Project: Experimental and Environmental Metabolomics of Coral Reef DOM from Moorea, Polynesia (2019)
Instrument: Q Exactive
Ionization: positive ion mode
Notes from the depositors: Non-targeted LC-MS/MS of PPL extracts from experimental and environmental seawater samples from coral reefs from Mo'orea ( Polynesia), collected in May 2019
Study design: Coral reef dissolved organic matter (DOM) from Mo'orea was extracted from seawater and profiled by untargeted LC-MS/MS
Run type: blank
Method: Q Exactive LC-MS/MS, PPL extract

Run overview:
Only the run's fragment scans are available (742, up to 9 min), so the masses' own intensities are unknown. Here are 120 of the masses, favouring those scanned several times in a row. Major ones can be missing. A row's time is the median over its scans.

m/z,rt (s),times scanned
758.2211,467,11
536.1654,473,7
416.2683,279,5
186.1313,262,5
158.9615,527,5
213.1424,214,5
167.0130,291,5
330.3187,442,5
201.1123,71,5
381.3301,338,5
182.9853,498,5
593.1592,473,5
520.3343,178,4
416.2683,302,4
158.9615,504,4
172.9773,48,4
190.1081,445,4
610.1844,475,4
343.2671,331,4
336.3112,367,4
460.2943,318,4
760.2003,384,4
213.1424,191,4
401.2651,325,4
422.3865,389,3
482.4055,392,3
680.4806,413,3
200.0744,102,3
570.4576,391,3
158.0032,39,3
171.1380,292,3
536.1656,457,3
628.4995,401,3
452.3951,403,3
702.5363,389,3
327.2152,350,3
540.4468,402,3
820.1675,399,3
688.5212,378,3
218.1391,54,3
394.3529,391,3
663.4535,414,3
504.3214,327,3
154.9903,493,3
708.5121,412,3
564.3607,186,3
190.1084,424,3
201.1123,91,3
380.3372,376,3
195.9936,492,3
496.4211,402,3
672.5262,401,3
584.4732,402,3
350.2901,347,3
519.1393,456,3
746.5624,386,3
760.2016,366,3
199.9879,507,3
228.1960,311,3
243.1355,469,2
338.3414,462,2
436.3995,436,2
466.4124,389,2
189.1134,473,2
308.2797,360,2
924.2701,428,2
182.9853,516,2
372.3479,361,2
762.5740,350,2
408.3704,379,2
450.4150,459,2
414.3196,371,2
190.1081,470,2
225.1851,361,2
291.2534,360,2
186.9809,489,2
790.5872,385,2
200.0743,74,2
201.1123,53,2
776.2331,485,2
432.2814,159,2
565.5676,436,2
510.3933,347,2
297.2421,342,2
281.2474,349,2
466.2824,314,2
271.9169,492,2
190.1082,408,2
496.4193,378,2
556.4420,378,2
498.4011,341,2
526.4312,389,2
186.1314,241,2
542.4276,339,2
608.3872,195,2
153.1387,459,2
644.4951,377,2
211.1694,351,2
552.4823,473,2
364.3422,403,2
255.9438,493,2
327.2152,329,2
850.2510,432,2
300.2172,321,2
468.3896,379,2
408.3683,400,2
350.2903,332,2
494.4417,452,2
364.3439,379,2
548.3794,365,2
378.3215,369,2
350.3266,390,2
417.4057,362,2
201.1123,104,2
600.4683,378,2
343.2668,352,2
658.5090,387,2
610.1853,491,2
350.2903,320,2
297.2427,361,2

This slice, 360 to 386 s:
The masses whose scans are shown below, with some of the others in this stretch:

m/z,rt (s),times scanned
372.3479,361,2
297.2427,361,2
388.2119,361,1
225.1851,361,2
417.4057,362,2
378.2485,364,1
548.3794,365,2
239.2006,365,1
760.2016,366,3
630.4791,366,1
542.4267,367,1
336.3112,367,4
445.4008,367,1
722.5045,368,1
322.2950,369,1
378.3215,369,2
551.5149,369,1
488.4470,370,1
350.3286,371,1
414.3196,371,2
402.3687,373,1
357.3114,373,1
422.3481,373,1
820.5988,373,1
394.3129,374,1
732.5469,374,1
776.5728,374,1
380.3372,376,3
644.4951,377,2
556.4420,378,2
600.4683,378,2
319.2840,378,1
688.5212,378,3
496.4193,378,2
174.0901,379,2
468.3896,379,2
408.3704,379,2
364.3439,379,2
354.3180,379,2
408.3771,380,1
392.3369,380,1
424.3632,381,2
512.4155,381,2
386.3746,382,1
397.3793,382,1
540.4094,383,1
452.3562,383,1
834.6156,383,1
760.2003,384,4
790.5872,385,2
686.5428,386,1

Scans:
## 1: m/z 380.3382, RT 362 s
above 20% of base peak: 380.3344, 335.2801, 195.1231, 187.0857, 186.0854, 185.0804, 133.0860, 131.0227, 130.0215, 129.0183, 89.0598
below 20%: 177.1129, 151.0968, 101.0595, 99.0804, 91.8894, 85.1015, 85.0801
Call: Ion formula C20H46NO5+; adduct and structure open.
Peak formulas, by exact mass: 85.1015 C6H13+; 99.0804 C6H11O+; 101.0595 C5H9O2+; 151.0968 C6H15O4+; 195.1231 C8H19O5+; 335.2801 C18H39O5+; 380.3344 C20H46NO5+ (precursor)

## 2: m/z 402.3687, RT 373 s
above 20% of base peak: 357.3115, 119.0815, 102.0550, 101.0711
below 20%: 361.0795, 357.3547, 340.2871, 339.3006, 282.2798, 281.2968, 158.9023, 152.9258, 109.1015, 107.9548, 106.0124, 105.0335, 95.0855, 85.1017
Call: Formula candidates: C22H48N3O3+ 0.63. If right, neutral C22H47N3O3, [M+H]+. Assuming C22H48N3O3+: fragment formulas: 357.3115 C20H41N2O3+, 282.2798 C18H36NO+, 281.2968 C18H37N2+, 119.0815 C4H11N2O2+, 109.1015 C8H13+, 102.0550 C4H8NO2+, 101.0711 C4H9N2O+. Neutral losses: C2H7N to 357.3115.

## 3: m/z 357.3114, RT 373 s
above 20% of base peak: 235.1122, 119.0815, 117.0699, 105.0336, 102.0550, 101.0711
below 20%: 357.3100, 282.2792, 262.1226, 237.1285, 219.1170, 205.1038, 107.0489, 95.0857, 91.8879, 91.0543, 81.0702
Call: Tentatively 4-amino-2-(hexadecanoylamino)butanoic acid, CCCCCCCCCCCCCCCC(=O)NC(CCN)C(=O)O or a related isomer (C20H40N2O3, [M+H]+). Class: Carboxylic acids and derivatives.
Peak formulas, by exact mass: 81.0702 C6H9+; 91.0543 C7H7+; 95.0857 C7H11+; 101.0711 C4H9N2O+; 102.0550 C4H8NO2+; 105.0336 C7H5O+; 107.0489 C7H7O+; 117.0699 C9H9+; 119.0815 C4H11N2O2+; 282.2792 C18H36NO+; 357.3100 C20H41N2O3+ (precursor)

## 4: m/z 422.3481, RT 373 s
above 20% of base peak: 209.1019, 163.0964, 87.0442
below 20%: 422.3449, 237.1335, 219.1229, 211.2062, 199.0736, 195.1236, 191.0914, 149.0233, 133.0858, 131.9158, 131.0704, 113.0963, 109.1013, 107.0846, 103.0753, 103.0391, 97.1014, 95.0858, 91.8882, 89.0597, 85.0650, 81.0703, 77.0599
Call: Likely formula C22H44O6 ([M+NH4]+, ion C22H48NO6+). This scan alone may not settle the call.
Peak formulas, by exact mass: 85.0650 C5H9O+; 87.0442 C4H7O2+; 103.0391 C4H7O3+; 103.0753 C5H11O2+; 113.0963 C7H13O+; 131.0704 C6H11O3+; 163.0964 C7H15O4+; 191.0914 C8H15O5+; 209.1019 C8H17O6+; 219.1229 C10H19O5+; 422.3449 C22H48NO6+ (precursor)

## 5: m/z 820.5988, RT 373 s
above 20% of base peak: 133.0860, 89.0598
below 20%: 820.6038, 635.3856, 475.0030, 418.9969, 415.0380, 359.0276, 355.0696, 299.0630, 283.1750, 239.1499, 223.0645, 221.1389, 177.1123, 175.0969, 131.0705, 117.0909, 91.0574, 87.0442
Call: By mass alone: 89.0598 C4H9O2+, 87.0442 C4H7O2+.

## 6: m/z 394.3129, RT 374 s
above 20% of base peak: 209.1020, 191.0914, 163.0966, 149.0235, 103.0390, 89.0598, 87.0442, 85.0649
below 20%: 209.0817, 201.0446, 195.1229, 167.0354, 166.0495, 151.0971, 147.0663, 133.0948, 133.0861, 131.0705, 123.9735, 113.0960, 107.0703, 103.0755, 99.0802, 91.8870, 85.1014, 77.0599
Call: By mass alone: 107.0703 C4H11O3+, 103.0390 C4H7O3+, 89.0598 C4H9O2+, 87.0442 C4H7O2+, 77.0599 C3H9O2+.

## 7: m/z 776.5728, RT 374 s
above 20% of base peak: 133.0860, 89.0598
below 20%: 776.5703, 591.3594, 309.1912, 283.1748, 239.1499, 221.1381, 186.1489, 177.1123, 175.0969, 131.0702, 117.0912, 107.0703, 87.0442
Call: Tentative composition C38H82NO14+. Class: Organooxygen compounds.
Chance of each structure for C38H78O14 [M+NH4]+: CCCCCCCCCCCCOCCOCCOCCOCCOCCOCCOCCOCCOCCOCCOCCOCCOCCO 42%; none of these 58%
Peak formulas, by exact mass: 87.0442 C4H7O2+; 89.0598 C4H9O2+; 131.0702 C6H11O3+; 177.1123 C8H17O4+; 591.3594 C26H55O14+; 776.5703 C38H82NO14+ (precursor)

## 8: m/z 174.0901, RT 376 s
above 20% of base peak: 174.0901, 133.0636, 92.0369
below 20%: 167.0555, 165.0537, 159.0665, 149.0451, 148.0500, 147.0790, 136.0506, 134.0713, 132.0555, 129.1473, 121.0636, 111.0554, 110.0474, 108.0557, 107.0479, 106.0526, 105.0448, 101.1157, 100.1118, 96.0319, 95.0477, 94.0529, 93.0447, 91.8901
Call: Neutral losses: HCN to 147.0790.

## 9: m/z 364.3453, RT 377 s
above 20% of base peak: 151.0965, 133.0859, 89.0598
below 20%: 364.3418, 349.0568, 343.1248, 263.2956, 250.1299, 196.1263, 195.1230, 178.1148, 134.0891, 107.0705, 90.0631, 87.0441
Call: Tentatively 2-[2-(2-tetradecoxyethoxy)ethoxy]ethanol, CCCCCCCCCCCCCCOCCOCCOCCO or a related isomer (C20H42O4, [M+NH4]+). Class: Organooxygen compounds.
Peak formulas, by exact mass: 107.0705 C4H11O3+; 151.0965 C6H15O4+; 364.3418 C20H46NO4+ (precursor)

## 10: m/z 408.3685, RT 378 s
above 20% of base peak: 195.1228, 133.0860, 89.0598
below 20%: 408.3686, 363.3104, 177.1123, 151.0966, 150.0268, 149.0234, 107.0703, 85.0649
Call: Likely formula C22H46O5 ([M+NH4]+, ion C22H50NO5+). Class: Organooxygen compounds.
Chance of each structure for C22H46O5 [M+NH4]+: 2-[2-[2-(2-tetradecoxyethoxy)ethoxy]ethoxy]ethanol, CCCCCCCCCCCCCCOCCOCCOCCOCCO 30%; CCCCCCCCCCCCC(C)OCCOCCOCCOCCO (in silico) 3%; none of these 67%
Peak formulas, by exact mass: 151.0966 C6H15O4+; 195.1228 C8H19O5+; 408.3686 C22H50NO5+ (precursor)

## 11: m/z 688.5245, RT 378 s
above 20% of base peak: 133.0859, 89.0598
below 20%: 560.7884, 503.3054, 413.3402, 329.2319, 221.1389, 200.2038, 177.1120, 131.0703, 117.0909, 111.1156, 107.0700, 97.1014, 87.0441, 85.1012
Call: Likely formula C34H70O12 ([M+NH4]+, ion C34H74NO12+). Class: Organooxygen compounds.
Chance of each structure for C34H70O12 [M+NH4]+: CCCCCCCCCCCCOCCOCCOCCOCCOCCOCCOCCOCCOCCOCCOCCO 36%; CCCCCCCCCCC(C)OCCOCCOCCOCCOCCOCCOCCOCCOCCOCCOCCO (in silico) 4%; none of these 60%
Peak formulas, by exact mass: 85.1012 C6H13+; 87.0441 C4H7O2+; 89.0598 C4H9O2+; 117.0909 C6H13O2+; 177.1120 C8H17O4+; 503.3054 C22H47O12+

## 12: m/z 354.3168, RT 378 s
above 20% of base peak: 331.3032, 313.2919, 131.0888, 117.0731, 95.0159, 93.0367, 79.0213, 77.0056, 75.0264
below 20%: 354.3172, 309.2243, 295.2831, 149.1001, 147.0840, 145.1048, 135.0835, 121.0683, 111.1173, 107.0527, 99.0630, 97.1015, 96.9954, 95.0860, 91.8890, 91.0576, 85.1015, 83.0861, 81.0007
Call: By mass alone: 111.1173 C8H15+, 97.1015 C7H13+, 95.0860 C7H11+, 85.1015 C6H13+, 83.0861 C6H11+.

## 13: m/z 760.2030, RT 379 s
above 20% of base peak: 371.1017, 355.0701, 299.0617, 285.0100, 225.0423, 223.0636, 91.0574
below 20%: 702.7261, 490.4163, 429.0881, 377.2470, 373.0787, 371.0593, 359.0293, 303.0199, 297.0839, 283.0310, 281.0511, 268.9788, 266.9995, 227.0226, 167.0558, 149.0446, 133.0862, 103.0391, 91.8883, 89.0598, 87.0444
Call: Likely siloxane background ion.

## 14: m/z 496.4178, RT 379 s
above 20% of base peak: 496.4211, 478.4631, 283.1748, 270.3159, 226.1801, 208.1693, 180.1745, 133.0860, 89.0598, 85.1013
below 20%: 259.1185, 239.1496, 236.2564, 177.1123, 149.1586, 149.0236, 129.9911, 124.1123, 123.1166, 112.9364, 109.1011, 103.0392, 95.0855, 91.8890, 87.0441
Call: Tentative composition C26H58NO7+. This scan alone may not settle the call.
Peak formulas, by exact mass: 85.1013 C6H13+; 87.0441 C4H7O2+; 95.0855 C7H11+; 103.0392 C4H7O3+; 109.1011 C8H13+; 123.1166 C9H15+; 180.1745 C12H22N+; 208.1693 C13H22NO+; 226.1801 C13H24NO2+; 239.1496 C10H23O6+; 270.3159 C18H40N+; 283.1748 C12H27O7+; 496.4211 C26H58NO7+ (precursor)

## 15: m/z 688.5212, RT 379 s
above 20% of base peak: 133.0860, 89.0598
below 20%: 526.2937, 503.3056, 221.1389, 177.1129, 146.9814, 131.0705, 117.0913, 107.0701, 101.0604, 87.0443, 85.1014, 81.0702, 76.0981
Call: Likely formula C34H70O12 ([M+NH4]+, ion C34H74NO12+). Class: Organooxygen compounds.
Chance of each structure for C34H70O12 [M+NH4]+: CCCCCCCCCCCCOCCOCCOCCOCCOCCOCCOCCOCCOCCOCCOCCO 36%; CCCCCCCCCCC(C)OCCOCCOCCOCCOCCOCCOCCOCCOCCOCCOCCO (in silico) 4%; none of these 60%
Peak formulas, by exact mass: 87.0443 C4H7O2+; 89.0598 C4H9O2+; 177.1129 C8H17O4+; 503.3056 C22H47O12+

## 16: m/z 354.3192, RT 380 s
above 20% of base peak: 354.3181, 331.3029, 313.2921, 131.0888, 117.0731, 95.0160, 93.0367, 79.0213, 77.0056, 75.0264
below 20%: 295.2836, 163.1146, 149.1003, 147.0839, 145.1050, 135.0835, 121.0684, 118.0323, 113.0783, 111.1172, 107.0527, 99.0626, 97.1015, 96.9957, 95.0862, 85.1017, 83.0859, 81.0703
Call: By mass alone: 111.1172 C8H15+, 97.1015 C7H13+, 85.1017 C6H13+, 83.0859 C6H11+.

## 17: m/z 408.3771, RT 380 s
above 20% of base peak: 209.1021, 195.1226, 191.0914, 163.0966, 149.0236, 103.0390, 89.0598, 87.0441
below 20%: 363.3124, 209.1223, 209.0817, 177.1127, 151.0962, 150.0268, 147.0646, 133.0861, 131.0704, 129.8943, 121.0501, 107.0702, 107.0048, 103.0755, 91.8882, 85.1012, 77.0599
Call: By mass alone: 107.0702 C4H11O3+, 103.0390 C4H7O3+, 89.0598 C4H9O2+, 87.0441 C4H7O2+, 77.0599 C3H9O2+.

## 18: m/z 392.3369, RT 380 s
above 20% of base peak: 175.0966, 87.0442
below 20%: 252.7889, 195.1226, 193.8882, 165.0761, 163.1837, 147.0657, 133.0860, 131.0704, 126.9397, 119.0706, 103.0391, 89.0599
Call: Tentative composition C21H46NO5+. This ion alone may not settle the call.
Peak formulas, by exact mass: 87.0442 C4H7O2+; 103.0391 C4H7O3+; 131.0704 C6H11O3+; 147.0657 C6H11O4+; 165.0761 C6H13O5+; 175.0966 C8H15O4+; 195.1226 C8H19O5+

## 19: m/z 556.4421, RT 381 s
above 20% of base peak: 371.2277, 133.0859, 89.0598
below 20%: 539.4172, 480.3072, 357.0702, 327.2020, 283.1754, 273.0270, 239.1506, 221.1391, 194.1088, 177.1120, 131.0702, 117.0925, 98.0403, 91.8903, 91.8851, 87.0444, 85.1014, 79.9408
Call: Likely Octaethylene glycol monododecyl ether, CCCCCCCCCCCCOCCOCCOCCOCCOCCOCCOCCOCCO or a close isomer (C28H58O9, [M+NH4]+).
Peak formulas, by exact mass: 87.0444 C4H7O2+; 89.0598 C4H9O2+; 177.1120 C8H17O4+; 371.2277 C16H35O9+

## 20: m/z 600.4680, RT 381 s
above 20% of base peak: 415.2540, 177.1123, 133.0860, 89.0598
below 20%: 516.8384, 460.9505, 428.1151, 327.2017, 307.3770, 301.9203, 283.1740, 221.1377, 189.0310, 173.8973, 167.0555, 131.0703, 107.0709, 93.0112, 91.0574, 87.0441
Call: Likely Polidocanol, CCCCCCCCCCCCOCCOCCOCCOCCOCCOCCOCCOCCOCCO or a close isomer (C30H62O10, [M+NH4]+). Class: Organooxygen compounds.
Peak formulas, by exact mass: 87.0441 C4H7O2+; 89.0598 C4H9O2+; 167.0555 C5H11O6+; 177.1123 C8H17O4+; 415.2540 C18H39O10+

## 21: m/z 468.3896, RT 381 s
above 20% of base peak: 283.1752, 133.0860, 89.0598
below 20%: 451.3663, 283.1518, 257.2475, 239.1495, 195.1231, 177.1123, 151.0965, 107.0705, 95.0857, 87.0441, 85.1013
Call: Likely formula C24H50O7 ([M+NH4]+, ion C24H54NO7+). Class: Organooxygen compounds.
Chance of each structure for C24H50O7 [M+NH4]+: Hexaethylene glycol monododecyl ether, CCCCCCCCCCCCOCCOCCOCCOCCOCCOCCO 38%; CCCCCCCCCCC(C)OCCOCCOCCOCCOCCOCCO (in silico) 5%; none of these 57%
Peak formulas, by exact mass: 195.1231 C8H19O5+; 239.1495 C10H23O6+; 283.1752 C12H27O7+; 451.3663 C24H51O7+

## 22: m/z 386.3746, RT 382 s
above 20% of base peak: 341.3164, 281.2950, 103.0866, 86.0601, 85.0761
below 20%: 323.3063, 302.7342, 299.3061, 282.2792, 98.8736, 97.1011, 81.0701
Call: Formula candidates: C22H48N3O2+ 0.63. If right, neutral C22H47N3O2, [M+H]+. Assuming C22H48N3O2+: fragments: 341.3164 C20H41N2O2+, 323.3063 C20H39N2O+, 299.3061 C18H39N2O+, 282.2792 C18H36NO+, 281.2950 C18H37N2+, 103.0866 C4H11N2O+, 86.0601 C4H8NO+, 85.0761 C4H9N2+. Neutral losses: C2H7N to 341.3164.

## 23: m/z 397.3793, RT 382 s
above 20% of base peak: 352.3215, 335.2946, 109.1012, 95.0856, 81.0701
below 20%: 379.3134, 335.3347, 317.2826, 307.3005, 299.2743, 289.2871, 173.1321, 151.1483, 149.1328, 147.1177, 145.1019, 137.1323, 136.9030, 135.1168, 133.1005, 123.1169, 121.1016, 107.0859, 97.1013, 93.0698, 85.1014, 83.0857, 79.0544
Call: Neutral losses: C2H7N to 352.3215. By mass alone: 149.1328 C11H17+, 137.1323 C10H17+, 135.1168 C10H15+, 123.1169 C9H15+, 121.1016 C9H13+, 109.1012 C8H13+, 97.1013 C7H13+, 95.0856 C7H11+, 93.0698 C7H9+, 83.0857 C6H11+, 81.0701 C6H9+.

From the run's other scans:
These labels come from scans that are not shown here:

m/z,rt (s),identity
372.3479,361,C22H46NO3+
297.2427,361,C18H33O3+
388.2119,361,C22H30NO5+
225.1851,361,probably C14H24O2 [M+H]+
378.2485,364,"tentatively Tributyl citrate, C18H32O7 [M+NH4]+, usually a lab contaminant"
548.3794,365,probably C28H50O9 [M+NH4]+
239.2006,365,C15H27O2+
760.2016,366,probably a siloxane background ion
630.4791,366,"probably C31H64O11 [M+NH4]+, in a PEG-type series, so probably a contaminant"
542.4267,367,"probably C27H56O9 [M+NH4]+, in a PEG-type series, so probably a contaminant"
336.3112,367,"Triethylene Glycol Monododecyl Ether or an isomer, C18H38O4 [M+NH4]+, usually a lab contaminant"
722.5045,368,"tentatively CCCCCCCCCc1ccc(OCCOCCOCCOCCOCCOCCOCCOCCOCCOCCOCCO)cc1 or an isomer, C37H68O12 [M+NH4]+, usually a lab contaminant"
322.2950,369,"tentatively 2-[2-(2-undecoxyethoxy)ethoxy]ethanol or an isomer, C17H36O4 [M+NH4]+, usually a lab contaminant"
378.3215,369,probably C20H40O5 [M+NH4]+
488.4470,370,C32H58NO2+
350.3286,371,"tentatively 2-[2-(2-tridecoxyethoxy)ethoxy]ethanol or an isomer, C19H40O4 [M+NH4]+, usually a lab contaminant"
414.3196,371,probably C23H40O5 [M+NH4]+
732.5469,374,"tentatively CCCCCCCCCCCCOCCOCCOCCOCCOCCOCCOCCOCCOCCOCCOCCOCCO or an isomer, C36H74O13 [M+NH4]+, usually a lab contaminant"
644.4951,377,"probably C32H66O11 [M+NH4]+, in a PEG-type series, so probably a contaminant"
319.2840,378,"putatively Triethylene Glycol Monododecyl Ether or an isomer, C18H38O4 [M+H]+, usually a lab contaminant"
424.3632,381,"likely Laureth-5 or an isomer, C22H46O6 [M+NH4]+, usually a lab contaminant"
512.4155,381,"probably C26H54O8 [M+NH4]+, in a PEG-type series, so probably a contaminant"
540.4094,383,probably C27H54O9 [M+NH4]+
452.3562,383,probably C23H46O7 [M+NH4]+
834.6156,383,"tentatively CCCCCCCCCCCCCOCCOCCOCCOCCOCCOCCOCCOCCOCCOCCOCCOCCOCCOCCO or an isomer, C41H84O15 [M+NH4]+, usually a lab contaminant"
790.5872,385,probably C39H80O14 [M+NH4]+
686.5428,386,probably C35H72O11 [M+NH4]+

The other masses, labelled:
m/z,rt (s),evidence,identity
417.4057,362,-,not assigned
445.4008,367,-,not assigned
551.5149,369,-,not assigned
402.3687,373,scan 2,not assigned
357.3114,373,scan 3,"tentatively 4-amino-2-(hexadecanoylamino)butanoic acid or an isomer, C20H40N2O3 [M+H]+"
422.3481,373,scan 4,probably C22H44O6 [M+NH4]+
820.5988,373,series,"likely an ethoxylated polymer, one of a series 44.026 Da apart in neutral mass"
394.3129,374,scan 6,not assigned
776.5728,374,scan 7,"tentatively C38H82NO14+, in a PEG-type series, so probably a contaminant"
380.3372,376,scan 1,"C20H46NO5+, in a PEG-type series, so probably a contaminant"
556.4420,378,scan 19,"likely Octaethylene glycol monododecyl ether or an isomer, C28H58O9 [M+NH4]+, usually a lab contaminant"
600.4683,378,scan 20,"likely Polidocanol or an isomer, C30H62O10 [M+NH4]+, usually a lab contaminant"
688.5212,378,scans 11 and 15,"probably C34H70O12 [M+NH4]+, in a PEG-type series, so probably a contaminant"
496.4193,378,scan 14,tentatively C26H58NO7+
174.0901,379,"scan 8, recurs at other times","not assigned (perhaps background, or a peak's tail)"
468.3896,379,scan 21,"probably C24H50O7 [M+NH4]+, in a PEG-type series, so probably a contaminant"
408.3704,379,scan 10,probably C22H46O5 [M+NH4]+
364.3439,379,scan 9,"tentatively 2-[2-(2-tetradecoxyethoxy)ethoxy]ethanol or an isomer, C20H42O4 [M+NH4]+, usually a lab contaminant"
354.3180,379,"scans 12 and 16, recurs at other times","not assigned (perhaps background, or a peak's tail)"
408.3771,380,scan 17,not assigned
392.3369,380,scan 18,tentatively C21H46NO5+
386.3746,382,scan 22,not assigned
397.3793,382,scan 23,not assigned
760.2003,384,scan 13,probably a siloxane background ion